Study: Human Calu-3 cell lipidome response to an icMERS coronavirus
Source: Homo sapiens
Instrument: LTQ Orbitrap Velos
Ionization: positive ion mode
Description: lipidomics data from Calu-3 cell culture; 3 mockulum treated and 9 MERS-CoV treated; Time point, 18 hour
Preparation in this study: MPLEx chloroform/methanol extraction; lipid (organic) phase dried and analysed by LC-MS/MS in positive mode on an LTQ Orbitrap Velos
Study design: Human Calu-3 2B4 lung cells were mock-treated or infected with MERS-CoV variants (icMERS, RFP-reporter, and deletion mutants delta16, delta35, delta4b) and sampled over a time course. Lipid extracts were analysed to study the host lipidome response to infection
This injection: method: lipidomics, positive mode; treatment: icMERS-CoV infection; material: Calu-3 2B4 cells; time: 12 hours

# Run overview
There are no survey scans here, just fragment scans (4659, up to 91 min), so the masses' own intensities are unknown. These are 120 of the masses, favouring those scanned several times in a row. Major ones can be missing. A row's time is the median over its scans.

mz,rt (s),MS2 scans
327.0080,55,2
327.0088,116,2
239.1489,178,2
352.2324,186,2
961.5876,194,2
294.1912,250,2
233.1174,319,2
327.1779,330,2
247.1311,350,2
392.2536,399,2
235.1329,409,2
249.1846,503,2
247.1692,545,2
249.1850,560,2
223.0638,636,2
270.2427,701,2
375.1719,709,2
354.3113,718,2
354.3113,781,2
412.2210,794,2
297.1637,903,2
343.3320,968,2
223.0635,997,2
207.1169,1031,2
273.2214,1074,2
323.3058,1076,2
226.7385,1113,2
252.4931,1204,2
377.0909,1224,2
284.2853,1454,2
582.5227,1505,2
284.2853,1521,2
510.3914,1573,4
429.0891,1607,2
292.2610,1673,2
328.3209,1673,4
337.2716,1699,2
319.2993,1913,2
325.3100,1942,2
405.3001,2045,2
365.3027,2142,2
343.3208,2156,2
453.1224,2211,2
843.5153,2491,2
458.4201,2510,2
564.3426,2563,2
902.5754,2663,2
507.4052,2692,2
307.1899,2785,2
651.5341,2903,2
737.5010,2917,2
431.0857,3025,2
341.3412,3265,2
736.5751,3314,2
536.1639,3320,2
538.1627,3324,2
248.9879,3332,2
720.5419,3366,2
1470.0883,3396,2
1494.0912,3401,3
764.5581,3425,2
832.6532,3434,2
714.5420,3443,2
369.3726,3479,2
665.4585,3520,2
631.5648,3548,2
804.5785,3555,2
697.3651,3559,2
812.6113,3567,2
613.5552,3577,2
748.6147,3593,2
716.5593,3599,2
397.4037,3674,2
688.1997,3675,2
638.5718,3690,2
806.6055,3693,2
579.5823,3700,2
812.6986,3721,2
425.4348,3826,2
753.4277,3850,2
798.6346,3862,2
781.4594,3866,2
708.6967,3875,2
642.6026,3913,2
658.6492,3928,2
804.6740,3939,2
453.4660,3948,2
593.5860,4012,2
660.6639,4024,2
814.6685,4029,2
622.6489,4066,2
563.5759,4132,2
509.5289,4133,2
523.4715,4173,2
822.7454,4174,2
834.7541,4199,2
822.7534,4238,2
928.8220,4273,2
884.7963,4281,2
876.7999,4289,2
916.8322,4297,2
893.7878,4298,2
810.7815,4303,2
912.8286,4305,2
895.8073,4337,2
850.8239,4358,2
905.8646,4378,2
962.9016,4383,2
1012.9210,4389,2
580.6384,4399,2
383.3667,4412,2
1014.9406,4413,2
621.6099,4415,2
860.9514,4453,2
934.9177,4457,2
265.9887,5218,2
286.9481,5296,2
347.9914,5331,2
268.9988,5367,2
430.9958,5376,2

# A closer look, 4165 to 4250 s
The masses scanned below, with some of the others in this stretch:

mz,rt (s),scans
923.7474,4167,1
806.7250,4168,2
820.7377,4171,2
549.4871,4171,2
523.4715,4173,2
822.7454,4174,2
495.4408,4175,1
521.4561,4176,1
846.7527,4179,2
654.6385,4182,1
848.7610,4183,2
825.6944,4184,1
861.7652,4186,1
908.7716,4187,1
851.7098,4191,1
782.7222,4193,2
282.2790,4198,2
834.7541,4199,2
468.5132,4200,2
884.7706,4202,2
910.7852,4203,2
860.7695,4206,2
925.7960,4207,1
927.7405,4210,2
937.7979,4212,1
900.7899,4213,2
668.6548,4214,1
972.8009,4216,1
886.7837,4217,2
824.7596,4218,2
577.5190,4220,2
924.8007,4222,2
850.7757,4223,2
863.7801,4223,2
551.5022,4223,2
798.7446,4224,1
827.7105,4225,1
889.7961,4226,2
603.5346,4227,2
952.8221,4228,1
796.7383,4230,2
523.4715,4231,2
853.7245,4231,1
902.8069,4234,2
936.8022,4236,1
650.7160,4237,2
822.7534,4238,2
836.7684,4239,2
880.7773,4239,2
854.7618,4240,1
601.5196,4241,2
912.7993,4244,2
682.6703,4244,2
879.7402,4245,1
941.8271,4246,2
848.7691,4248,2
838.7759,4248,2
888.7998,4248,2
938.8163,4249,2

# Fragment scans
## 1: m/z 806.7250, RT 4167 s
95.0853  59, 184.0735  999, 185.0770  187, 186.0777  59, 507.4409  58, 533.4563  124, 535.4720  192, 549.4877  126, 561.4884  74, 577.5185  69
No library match. No confident formula. Low-mass fragments fit 95.0853 C7H11+.

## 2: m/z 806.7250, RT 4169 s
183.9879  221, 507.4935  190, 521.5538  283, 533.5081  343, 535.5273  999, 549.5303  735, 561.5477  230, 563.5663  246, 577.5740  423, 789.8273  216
Composition C50H96NO6+; not identified further. This scan alone may not settle the call.

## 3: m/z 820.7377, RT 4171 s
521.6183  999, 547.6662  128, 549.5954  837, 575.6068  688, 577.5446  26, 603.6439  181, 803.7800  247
Best ion formula, uncertain: C51H98NO6+.

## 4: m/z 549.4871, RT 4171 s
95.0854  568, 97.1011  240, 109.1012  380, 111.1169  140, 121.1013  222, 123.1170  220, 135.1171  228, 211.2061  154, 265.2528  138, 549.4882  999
Composition C35H65O4+; not identified further.
Fragment ions: 95.0854 C7H11+; 97.1011 C7H13+; 109.1012 C8H13+; 111.1169 C8H15+; 121.1013 C9H13+; 123.1170 C9H15+; 135.1171 C10H15+; 211.2061 C14H27O+; 265.2528 C18H33O+; 549.4882 precursor

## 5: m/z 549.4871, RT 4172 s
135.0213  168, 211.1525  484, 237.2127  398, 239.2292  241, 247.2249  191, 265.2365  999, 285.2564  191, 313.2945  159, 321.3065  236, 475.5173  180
Composition C35H65O4+; not identified further. This scan alone may not settle the call.

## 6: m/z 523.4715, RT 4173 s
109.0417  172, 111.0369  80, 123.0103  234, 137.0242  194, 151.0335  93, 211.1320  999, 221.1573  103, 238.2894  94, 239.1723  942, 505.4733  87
Composition C33H63O4+; not identified further. This scan alone may not settle the call.

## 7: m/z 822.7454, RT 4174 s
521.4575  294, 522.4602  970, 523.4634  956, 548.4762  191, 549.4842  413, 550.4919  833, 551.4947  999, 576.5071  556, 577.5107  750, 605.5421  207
Best ion formula, uncertain: C51H98NO6+. The selected precursor is its M+2 isotope peak.

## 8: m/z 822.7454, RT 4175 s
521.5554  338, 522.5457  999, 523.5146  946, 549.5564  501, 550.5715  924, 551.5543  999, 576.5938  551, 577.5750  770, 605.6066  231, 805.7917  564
Best ion formula, uncertain: C51H98NO6+. The selected precursor is its M+2 isotope peak.

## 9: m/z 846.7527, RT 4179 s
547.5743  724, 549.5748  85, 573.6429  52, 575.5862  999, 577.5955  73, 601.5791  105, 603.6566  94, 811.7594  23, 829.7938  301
Best ion formula, uncertain: C53H100NO6+. This scan alone may not settle the call.

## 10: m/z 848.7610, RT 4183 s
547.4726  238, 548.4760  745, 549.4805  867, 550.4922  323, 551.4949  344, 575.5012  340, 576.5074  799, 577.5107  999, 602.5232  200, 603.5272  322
Composition C53H100NO6+; not identified further. The selected precursor is its M+2 isotope peak.

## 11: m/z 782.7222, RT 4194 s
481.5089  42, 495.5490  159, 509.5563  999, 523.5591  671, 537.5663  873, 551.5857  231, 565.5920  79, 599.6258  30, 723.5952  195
Best ion formula, uncertain: C48H96NO6+.

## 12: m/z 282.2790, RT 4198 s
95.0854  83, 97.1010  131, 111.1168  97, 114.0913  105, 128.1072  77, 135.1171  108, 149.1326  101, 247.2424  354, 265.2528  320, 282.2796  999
Lipid FA 18:1 amide (C18H35NO, [M+H]+), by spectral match. The chain is known only by its carbons and double bonds.
Fragment ions: 95.0854 C7H11+; 97.1010 C7H13+; 111.1168 C8H15+; 114.0913 C6H12NO+; 128.1072 C7H14NO+; 135.1171 C10H15+; 149.1326 C11H17+; 247.2424 C18H31+; 265.2528 C18H33O+; 282.2796 precursor

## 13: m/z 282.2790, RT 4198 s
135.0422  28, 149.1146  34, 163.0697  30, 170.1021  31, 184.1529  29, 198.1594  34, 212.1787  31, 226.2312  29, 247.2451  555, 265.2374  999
Best ion formula, uncertain: C18H36NO+. This scan alone may not settle the call. Much of the strong signal is not assigned to this ion.

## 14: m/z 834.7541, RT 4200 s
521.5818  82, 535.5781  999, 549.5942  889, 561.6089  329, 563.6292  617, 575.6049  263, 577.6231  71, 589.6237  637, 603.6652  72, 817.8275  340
Best ion formula, uncertain: C52H100NO6+. This scan alone may not settle the call.

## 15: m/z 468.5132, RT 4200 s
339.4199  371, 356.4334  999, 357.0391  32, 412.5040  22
Composition C31H66NO+; not identified further. This scan alone may not settle the call. Much of the strong signal is not assigned to this ion.

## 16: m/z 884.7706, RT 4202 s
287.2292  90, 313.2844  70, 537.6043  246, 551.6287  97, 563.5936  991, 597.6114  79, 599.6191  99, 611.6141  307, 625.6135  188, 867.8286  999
Best ion formula, uncertain: C56H102NO6+.

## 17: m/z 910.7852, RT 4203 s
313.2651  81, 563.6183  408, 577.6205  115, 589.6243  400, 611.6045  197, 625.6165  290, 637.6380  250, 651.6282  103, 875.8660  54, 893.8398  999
Best ion formula, uncertain: C58H104NO6+.

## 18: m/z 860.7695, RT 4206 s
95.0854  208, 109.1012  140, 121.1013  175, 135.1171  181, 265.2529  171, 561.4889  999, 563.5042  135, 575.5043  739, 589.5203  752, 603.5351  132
Level 3: TG 51:3 | C54H98O6 | [M+NH4]+.
Fragment ions: 95.0854 C7H11+; 109.1012 C8H13+; 121.1013 C9H13+; 135.1171 C10H15+; 265.2529 C18H33O+; 561.4889 C36H65O4+; 563.5042 C36H67O4+; 575.5043 C37H67O4+; 589.5203 C38H69O4+; 603.5351 C39H71O4+

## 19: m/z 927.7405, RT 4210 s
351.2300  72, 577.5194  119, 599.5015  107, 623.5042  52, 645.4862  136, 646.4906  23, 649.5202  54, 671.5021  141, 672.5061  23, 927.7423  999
Best ion formula, uncertain: C59H100NaO6+.
Fragment ions: 351.2300 C22H32NaO2+; 649.5202 C43H69O4+; 671.5021 C43H68NaO4+; 927.7423 precursor

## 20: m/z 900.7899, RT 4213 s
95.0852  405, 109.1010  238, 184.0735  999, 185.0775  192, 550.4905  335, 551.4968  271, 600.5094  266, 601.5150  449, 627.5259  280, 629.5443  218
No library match. No confident formula. Low-mass fragments fit 109.1010 C8H13+, 95.0852 C7H11+.

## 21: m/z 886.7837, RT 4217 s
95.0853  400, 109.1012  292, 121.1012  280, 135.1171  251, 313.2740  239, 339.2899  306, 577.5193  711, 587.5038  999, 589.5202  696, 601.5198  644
[M+NH4]+ of TG 53:4, C56H100O6 (rule-based lipid annotation). Only the total of carbons and double bonds is known.
Fragment ions: 95.0853 C7H11+; 109.1012 C8H13+; 121.1012 C9H13+; 135.1171 C10H15+; 313.2740 C19H37O3+; 339.2899 C21H39O3+; 577.5193 C37H69O4+; 587.5038 C38H67O4+; 589.5202 C38H69O4+; 601.5198 C39H69O4+

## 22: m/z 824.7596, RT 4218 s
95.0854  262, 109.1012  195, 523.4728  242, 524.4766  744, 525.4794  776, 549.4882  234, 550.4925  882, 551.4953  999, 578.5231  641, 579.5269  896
Best ion formula, uncertain: C51H100NO6+. The selected precursor is its M+2 isotope peak.

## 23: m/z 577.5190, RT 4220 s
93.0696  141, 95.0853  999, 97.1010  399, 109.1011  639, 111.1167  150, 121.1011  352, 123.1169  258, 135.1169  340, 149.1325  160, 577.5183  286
Composition C37H69O4+; not identified further.
Fragment ions: 93.0696 C7H9+; 95.0853 C7H11+; 97.1010 C7H13+; 109.1011 C8H13+; 111.1167 C8H15+; 121.1011 C9H13+; 123.1169 C9H15+; 135.1169 C10H15+; 149.1325 C11H17+; 577.5183 precursor

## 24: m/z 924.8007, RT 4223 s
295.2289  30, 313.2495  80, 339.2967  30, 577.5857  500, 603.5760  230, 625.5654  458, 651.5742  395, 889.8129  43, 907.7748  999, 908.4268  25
Composition C59H106NO6+; not identified further.
Fragment ions: 603.5760 C43H73N+•; 651.5742 C44H75O3+; 907.7748 C59H103O6+

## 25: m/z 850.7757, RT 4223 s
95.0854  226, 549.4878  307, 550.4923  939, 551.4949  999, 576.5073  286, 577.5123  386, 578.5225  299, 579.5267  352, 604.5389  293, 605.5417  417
Best ion formula, uncertain: C53H102NO6+. The selected precursor is its M+2 isotope peak.

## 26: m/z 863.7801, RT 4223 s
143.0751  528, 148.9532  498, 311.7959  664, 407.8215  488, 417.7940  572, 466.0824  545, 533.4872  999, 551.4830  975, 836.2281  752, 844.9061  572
Best ion formula, uncertain: C53H103N2O6+. Another ion of the same compound would help confirm this.

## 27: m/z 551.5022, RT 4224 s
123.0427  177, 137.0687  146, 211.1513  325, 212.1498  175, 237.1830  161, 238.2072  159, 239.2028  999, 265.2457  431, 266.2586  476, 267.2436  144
Composition C35H67O4+; not identified further. This scan alone may not settle the call.

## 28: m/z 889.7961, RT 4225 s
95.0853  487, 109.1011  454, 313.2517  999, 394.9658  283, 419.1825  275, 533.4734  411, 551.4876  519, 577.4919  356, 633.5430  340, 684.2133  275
Best ion formula, uncertain: C55H105N2O6+. Another ion of the same compound would help confirm this.
Fragment ions: 95.0853 C7H11+; 109.1011 C8H13+; 313.2517 C22H33O+; 577.4919 C35H65N2O4+; 633.5430 C40H73O5+

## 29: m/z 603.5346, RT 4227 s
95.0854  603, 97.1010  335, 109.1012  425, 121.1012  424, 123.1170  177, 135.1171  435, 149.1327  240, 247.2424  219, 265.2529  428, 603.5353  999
Ion C39H71O4+, likely [M+H-H2O]+ of C39H72O5; structure open.
Fragment ions: 95.0854 C7H11+; 97.1010 C7H13+; 109.1012 C8H13+; 121.1012 C9H13+; 123.1170 C9H15+; 135.1171 C10H15+; 149.1327 C11H17+; 247.2424 C18H31+; 265.2529 C18H33O+; 603.5353 precursor

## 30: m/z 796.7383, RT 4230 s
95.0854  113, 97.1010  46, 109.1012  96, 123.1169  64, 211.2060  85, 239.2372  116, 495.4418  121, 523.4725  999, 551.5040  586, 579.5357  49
triacylglycerol; TG 46:0; C49H94O6; [M+NH4]+.
Fragment ions: 95.0854 C7H11+; 97.1010 C7H13+; 109.1012 C8H13+; 123.1169 C9H15+; 211.2060 C14H27O+; 239.2372 C16H31O+; 495.4418 C31H59O4+; 523.4725 C33H63O4+; 551.5040 C35H67O4+; 579.5357 C37H71O4+

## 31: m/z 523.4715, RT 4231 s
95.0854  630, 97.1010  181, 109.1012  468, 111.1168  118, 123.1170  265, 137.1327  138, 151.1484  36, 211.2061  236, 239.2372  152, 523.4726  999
Composition C33H63O4+; not identified further.
Fragment ions: 95.0854 C7H11+; 97.1010 C7H13+; 109.1012 C8H13+; 111.1168 C8H15+; 123.1170 C9H15+; 137.1327 C10H17+; 151.1484 C11H19+; 211.2061 C14H27O+; 239.2372 C16H31O+; 523.4726 precursor

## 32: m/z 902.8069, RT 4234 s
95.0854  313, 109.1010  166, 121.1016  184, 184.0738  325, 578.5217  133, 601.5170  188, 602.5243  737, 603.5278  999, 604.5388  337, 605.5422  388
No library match. No confident formula. Low-mass fragments fit 121.1016 C9H13+, 109.1010 C8H13+, 95.0854 C7H11+.

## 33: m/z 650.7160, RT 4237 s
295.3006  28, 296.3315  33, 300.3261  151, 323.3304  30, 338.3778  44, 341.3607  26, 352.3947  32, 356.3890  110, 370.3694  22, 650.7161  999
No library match. Formula candidates: C44H92NO+, score 0.56. Under C44H92NO+: assigned product ions: 356.3890 C23H50NO+, 352.3947 C24H50N+, 338.3778 C23H48N+, 323.3304 C22H43O+, 300.3261 C19H42NO+, 296.3315 C20H42N+, 295.3006 C20H39O+.

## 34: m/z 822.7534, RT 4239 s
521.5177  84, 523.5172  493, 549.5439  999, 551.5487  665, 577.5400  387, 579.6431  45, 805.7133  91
Best ion formula, uncertain: C51H100NO6+. This scan alone may not settle the call.

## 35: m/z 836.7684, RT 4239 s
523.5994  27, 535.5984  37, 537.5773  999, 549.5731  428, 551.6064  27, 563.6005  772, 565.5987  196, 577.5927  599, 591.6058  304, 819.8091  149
Composition C52H102NO6+; not identified further. This scan alone may not settle the call.

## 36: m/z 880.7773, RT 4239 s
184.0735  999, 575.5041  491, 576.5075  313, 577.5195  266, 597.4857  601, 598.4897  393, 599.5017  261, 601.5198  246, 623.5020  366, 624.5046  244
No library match. No confident formula.

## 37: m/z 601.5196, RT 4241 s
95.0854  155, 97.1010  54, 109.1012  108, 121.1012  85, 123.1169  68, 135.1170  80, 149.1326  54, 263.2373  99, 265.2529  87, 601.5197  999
Ion C39H69O4+, likely [M+H-H2O]+ of C39H70O5; structure open.
Fragment ions: 95.0854 C7H11+; 97.1010 C7H13+; 109.1012 C8H13+; 121.1012 C9H13+; 123.1169 C9H15+; 135.1170 C10H15+; 149.1326 C11H17+; 263.2373 C18H31O+; 265.2529 C18H33O+; 601.5197 precursor

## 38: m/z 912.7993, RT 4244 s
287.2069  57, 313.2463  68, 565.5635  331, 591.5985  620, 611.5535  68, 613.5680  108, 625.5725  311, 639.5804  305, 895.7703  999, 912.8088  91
Best ion formula, uncertain: C58H106NO6+. This scan alone may not settle the call.

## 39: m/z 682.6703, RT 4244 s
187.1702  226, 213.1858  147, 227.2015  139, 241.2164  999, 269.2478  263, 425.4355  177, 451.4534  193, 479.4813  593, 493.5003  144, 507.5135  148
[M+NH4]+ of C43H84O4; a weak lead is 9-hexadecanoyloxyheptacosanoic acid, CCCCCCCCCCCCCCCCCCC(CCCCCCCC(=O)O)OC(=O)CCCCCCCCCCCCCCC or something close to it.
Fragment ions: 187.1702 C11H23O2+; 213.1858 C13H25O2+; 227.2015 C14H27O2+; 241.2164 C15H29O2+; 269.2478 C17H33O2+; 425.4355 C28H57O2+; 479.4813 C32H63O2+; 493.5003 C33H65O2+; 507.5135 C34H67O2+

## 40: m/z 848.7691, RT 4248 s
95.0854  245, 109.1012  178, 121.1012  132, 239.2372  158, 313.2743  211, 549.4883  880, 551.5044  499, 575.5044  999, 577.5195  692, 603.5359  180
Lipid: TG 50:2 (C53H98O6, [M+NH4]+). Only the total of carbons and double bonds is known.
Fragment ions: 95.0854 C7H11+; 109.1012 C8H13+; 121.1012 C9H13+; 239.2372 C16H31O+; 313.2743 C19H37O3+; 549.4883 C35H65O4+; 551.5044 C35H67O4+; 575.5044 C37H67O4+; 577.5195 C37H69O4+; 603.5359 C39H71O4+

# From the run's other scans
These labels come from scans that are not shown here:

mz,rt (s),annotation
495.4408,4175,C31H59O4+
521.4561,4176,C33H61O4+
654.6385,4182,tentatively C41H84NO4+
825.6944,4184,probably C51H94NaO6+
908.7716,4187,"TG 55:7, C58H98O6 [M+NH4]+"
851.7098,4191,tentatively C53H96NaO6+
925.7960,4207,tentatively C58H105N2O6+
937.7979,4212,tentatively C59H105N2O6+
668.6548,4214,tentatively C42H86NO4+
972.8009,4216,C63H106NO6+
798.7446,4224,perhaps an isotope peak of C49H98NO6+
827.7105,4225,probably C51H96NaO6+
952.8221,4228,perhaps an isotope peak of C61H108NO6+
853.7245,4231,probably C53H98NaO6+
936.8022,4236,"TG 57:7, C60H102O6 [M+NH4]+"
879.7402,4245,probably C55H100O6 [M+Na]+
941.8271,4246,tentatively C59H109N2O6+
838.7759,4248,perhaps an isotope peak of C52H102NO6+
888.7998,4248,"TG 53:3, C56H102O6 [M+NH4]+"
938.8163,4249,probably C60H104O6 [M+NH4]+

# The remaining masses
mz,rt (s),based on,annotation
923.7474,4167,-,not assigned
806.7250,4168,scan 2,probably C50H96NO6+
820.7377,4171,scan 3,tentatively C51H98NO6+
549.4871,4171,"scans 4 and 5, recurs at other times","C35H65O4+ (perhaps background, or a peak's tail)"
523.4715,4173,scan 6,probably C33H63O4+
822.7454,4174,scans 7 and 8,perhaps an isotope peak of C51H98NO6+
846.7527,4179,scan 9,tentatively C53H100NO6+
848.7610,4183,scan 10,perhaps an isotope peak of C53H100NO6+
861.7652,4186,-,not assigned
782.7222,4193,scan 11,tentatively C48H96NO6+
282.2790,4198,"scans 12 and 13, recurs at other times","putatively FA 18:1 amide, C18H35NO [M+H]+, usually a lab contaminant (perhaps background, or a peak's tail)"
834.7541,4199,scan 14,tentatively C52H100NO6+
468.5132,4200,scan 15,probably C31H66NO+ (the spectrum may be mixed)
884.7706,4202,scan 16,tentatively C56H102NO6+
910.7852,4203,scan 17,tentatively C58H104NO6+
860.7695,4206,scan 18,"TG 51:3, C54H98O6 [M+NH4]+"
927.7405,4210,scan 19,tentatively C59H100NaO6+
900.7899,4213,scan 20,not assigned
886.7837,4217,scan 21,"TG 53:4, C56H100O6 [M+NH4]+"
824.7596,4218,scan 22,perhaps an isotope peak of C51H100NO6+
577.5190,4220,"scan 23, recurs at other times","C37H69O4+ (perhaps background, or a peak's tail)"
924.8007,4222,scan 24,C59H106NO6+
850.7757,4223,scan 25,perhaps an isotope peak of C53H102NO6+
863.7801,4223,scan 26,tentatively C53H103N2O6+
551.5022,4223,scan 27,probably C35H67O4+
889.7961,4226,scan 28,tentatively C55H105N2O6+
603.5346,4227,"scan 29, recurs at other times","probably C39H72O5 [M+H-H2O]+ (perhaps background, or a peak's tail)"
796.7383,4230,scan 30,"TG 46:0, C49H94O6 [M+NH4]+"
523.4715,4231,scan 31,C33H63O4+
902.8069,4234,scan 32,not assigned
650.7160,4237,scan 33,not assigned
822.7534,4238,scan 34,tentatively C51H100NO6+
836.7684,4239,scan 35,probably C52H102NO6+
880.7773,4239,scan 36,not assigned
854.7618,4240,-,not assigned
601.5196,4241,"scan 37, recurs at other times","probably C39H70O5 [M+H-H2O]+ (perhaps background, or a peak's tail)"
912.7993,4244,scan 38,tentatively C58H106NO6+
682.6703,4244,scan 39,"tentatively 9-hexadecanoyloxyheptacosanoic acid or an isomer, C43H84O4 [M+NH4]+"
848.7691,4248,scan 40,"TG 50:2, C53H98O6 [M+NH4]+"